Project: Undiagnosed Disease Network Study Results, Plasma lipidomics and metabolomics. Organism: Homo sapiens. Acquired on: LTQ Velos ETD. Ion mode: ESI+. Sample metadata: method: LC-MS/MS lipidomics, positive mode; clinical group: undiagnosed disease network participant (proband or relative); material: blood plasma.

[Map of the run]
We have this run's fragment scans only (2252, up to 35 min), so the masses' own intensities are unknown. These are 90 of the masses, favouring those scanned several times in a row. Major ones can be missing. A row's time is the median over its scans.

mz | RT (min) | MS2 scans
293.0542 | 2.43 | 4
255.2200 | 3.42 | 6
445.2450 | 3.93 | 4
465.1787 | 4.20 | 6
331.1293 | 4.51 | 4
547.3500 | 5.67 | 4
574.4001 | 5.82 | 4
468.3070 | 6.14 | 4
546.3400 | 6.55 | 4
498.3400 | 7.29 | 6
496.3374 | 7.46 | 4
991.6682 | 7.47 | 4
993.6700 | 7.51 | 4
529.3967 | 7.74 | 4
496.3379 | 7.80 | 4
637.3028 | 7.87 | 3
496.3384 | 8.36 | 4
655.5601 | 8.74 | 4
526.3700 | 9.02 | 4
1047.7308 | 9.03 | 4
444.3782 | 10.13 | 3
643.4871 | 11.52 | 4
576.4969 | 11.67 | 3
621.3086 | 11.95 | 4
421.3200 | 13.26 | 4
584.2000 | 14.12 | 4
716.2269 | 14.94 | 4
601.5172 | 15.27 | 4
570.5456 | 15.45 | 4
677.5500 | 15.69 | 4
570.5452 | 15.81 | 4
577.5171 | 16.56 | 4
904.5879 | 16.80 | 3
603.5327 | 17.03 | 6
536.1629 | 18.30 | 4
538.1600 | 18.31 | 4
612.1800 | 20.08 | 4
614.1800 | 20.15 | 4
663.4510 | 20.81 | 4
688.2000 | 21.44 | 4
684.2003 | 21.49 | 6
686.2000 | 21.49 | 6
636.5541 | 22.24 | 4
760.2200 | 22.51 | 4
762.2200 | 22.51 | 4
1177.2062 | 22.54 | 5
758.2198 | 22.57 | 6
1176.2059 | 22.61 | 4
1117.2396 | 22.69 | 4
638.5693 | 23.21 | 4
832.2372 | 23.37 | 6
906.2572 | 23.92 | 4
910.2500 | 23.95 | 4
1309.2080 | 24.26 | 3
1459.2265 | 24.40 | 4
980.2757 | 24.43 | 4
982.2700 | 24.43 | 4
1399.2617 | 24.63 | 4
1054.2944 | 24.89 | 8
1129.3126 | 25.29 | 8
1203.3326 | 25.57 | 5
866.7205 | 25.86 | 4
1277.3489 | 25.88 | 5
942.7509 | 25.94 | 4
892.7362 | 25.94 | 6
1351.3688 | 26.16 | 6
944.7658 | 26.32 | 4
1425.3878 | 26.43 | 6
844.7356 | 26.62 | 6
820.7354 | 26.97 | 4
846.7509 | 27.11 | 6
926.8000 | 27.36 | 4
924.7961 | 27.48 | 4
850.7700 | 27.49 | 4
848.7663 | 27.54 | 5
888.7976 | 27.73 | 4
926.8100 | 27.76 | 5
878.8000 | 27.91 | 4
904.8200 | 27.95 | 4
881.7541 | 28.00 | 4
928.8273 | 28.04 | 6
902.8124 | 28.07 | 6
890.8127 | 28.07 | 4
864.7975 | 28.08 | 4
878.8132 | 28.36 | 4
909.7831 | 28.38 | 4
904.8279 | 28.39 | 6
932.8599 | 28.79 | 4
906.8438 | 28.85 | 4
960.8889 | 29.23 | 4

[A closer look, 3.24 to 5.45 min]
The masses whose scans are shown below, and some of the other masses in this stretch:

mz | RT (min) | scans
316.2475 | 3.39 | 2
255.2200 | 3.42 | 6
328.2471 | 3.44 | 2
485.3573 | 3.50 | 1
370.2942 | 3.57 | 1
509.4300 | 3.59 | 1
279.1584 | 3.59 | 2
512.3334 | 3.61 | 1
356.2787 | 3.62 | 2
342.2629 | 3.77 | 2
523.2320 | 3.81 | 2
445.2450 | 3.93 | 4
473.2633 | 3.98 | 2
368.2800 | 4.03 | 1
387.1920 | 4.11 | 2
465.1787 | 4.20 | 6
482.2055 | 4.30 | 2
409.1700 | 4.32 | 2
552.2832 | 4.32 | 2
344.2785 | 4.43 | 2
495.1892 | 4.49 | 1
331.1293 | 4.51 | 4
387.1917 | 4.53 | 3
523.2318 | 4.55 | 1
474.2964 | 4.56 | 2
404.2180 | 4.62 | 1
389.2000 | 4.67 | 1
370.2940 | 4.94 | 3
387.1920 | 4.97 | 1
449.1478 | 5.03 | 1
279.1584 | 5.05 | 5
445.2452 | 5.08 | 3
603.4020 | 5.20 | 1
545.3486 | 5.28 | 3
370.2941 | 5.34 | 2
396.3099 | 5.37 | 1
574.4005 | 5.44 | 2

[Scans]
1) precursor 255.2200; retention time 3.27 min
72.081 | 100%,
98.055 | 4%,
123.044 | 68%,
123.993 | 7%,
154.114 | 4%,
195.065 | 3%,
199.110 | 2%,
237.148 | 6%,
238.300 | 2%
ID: Fragments with one fitting formula: 72.081 C4H10N+.

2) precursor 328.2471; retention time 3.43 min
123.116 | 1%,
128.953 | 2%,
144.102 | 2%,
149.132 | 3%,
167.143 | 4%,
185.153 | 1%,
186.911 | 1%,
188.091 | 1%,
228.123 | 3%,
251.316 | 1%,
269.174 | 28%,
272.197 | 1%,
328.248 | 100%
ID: Ion C18H34NO4+, likely [M+H]+ of C18H33NO4; structure open. Confidence 0.91.
Assigned peaks: 144.102 = C7H14NO2+; 149.132 = C11H17+; 167.143 = C11H19O+; 188.091 = C8H14NO4+; 228.123 = C11H18NO4+; 269.174 = C15H25O4+ loss of C3H9N; 328.248 = precursor

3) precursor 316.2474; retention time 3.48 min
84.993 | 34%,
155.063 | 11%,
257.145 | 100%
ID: Composition C17H34NO4+; not identified further. This scan alone may not settle the call. Much of the strong signal is not assigned to this ion.

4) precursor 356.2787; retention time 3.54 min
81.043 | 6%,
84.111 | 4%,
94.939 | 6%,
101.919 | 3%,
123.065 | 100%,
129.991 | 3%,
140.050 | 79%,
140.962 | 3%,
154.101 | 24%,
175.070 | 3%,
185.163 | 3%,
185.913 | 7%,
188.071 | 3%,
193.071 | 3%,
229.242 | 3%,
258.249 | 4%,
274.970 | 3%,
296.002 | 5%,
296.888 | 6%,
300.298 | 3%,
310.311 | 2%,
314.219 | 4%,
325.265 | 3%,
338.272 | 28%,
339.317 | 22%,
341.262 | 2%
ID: Ion formula probably C20H38NO4+.

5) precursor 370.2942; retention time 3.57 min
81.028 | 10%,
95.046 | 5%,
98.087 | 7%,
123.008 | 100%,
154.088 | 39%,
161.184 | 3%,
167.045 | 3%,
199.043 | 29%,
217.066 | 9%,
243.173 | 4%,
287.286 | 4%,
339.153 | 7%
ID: Ion formula probably C21H40NO4+. This scan alone may not settle the call. Confidence 0.74.

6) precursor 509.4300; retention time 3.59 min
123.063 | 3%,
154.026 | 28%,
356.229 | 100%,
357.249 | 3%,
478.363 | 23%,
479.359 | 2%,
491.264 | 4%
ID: Ion formula probably C30H57N2O4+. This scan alone may not settle the call.

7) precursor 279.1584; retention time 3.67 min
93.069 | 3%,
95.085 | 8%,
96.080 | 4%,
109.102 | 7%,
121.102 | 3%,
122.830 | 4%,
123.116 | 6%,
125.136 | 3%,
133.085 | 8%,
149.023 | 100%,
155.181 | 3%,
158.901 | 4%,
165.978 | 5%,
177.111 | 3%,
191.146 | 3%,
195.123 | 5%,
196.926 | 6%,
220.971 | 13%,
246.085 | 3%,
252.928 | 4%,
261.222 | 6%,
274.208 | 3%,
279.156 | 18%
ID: Ion C16H23O4+, likely [M+H]+ of C16H22O4; structure open. Confidence 0.90. Class: Benzene and substituted derivatives.
Assigned peaks: 95.085 = C7H11+; 109.102 = C8H13+; 123.116 = C9H15+; 149.023 = C8H5O3+; 279.156 = precursor

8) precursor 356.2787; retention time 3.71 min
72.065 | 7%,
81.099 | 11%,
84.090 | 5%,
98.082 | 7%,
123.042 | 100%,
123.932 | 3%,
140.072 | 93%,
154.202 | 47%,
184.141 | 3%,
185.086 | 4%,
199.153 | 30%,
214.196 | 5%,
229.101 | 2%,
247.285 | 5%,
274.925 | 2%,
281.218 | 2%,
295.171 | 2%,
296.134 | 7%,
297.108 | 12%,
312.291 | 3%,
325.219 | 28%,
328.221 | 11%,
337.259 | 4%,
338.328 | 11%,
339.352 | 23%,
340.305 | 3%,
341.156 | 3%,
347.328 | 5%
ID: Ion formula probably C20H38NO4+. This scan alone may not settle the call. Much of the strong signal is not assigned to this ion.

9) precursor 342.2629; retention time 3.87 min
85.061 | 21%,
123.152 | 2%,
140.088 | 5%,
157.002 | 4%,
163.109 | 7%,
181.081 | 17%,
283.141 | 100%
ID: Ion formula probably C19H36NO4+. This scan alone may not settle the call. Much of the strong signal is not assigned to this ion.

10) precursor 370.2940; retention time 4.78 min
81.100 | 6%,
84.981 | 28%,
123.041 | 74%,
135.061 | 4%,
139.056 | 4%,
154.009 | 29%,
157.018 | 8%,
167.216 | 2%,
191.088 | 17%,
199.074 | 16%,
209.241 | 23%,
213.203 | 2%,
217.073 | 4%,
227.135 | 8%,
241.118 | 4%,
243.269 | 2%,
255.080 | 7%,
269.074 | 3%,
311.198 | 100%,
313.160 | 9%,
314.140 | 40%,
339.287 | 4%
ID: Ion formula probably C21H40NO4+. Much of the strong signal is not assigned to this ion.

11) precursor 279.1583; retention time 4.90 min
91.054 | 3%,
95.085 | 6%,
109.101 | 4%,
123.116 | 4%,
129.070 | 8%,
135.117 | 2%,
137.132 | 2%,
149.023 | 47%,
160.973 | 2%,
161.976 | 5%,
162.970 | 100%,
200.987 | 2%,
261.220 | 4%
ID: Ion C16H23O4+, likely [M+H]+ of C16H22O4; structure open.

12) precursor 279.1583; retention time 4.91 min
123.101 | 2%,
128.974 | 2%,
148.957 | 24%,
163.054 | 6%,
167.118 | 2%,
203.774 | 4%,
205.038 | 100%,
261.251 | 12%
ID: Composition C16H23O4+; not identified further. This scan alone may not settle the call. Much of the strong signal is not assigned to this ion.

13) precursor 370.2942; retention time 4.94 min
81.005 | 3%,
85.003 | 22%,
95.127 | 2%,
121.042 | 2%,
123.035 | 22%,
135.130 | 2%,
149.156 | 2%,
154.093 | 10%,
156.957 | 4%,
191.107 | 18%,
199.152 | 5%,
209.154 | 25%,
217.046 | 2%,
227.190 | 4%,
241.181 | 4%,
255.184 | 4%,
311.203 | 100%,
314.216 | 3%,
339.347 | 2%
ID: Composition C21H40NO4+; not identified further. This scan alone may not settle the call. Much of the strong signal is not assigned to this ion.

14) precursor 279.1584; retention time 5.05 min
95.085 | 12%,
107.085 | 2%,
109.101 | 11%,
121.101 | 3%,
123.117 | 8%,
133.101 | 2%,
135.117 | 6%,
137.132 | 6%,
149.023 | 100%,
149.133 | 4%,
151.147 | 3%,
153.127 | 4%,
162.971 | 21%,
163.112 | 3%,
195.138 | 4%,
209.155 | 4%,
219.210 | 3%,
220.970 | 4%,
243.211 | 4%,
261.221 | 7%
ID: Ion C16H23O4+, likely [M+H]+ of C16H22O4; structure open. Confidence 0.92. Class: Benzene and substituted derivatives.
Assigned peaks: 95.085 = C7H11+; 109.101 = C8H13+; 123.117 = C9H15+; 135.117 = C10H15+; 137.132 = C10H17+; 149.023 = C8H5O3+

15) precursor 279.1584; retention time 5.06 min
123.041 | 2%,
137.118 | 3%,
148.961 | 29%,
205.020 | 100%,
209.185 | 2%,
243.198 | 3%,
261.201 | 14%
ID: Composition C16H23O4+; not identified further. This scan alone may not settle the call. Much of the strong signal is not assigned to this ion.

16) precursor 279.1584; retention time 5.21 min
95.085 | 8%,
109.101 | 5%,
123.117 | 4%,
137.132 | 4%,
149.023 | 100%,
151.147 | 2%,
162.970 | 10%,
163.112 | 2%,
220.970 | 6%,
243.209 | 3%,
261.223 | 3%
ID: Tentatively Dibutyl phthalate, CCCCOC(=O)c1ccccc1C(=O)OCCCC or a related isomer (C16H22O4, [M+H]+). Confidence 0.50. Class: Benzene and substituted derivatives.
Assigned peaks: 95.085 = C7H11+; 109.101 = C8H13+; 137.132 = C10H17+; 149.023 = C8H5O3+

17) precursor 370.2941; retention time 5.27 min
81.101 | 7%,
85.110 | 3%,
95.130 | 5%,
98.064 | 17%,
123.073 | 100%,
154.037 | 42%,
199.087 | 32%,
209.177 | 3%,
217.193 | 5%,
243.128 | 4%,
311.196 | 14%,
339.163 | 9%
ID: Ion formula probably C21H40NO4+. This scan alone may not settle the call. Much of the strong signal is not assigned to this ion.

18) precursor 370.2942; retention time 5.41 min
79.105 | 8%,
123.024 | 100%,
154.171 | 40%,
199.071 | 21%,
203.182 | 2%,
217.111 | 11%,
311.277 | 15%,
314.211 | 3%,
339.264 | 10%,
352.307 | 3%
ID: Ion formula probably C21H40NO4+. This scan alone may not settle the call.

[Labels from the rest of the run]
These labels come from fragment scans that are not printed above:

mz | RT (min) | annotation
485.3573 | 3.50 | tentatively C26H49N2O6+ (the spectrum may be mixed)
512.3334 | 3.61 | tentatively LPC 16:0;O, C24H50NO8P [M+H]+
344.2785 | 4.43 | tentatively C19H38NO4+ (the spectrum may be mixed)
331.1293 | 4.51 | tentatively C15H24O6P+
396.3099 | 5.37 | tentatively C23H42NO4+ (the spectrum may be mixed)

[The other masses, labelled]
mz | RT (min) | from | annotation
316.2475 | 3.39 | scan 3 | probably C17H34NO4+ (the spectrum may be mixed)
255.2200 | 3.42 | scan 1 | unassigned
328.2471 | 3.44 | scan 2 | probably C18H33NO4 [M+H]+
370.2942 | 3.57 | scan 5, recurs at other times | tentatively C21H40NO4+ (perhaps background, or a peak's tail)
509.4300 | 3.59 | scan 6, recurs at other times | tentatively C30H57N2O4+ (perhaps background, or a peak's tail)
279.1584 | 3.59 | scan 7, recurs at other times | probably C16H22O4 [M+H]+ (perhaps background, or a peak's tail)
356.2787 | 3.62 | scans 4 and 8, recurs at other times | tentatively C20H38NO4+ (perhaps background, or a peak's tail)
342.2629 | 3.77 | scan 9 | tentatively C19H36NO4+ (the spectrum may be mixed)
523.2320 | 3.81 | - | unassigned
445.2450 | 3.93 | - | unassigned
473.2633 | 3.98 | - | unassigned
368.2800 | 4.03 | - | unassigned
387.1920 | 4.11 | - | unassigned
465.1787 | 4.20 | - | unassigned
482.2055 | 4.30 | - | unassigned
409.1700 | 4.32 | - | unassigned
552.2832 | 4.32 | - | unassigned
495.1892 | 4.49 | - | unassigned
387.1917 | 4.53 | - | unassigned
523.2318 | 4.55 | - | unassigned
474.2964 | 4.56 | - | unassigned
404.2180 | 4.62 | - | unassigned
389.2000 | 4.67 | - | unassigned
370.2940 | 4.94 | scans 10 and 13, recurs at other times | tentatively C21H40NO4+ (the spectrum may be mixed) (perhaps background, or a peak's tail)
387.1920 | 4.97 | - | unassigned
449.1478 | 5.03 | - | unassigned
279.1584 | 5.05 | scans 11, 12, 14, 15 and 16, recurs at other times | tentatively Dibutyl phthalate or an isomer, C16H22O4 [M+H]+, usually a lab contaminant (perhaps background, or a peak's tail)
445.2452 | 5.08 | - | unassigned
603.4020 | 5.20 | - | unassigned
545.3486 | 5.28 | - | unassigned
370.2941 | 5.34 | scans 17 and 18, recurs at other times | tentatively C21H40NO4+ (the spectrum may be mixed) (perhaps background, or a peak's tail)
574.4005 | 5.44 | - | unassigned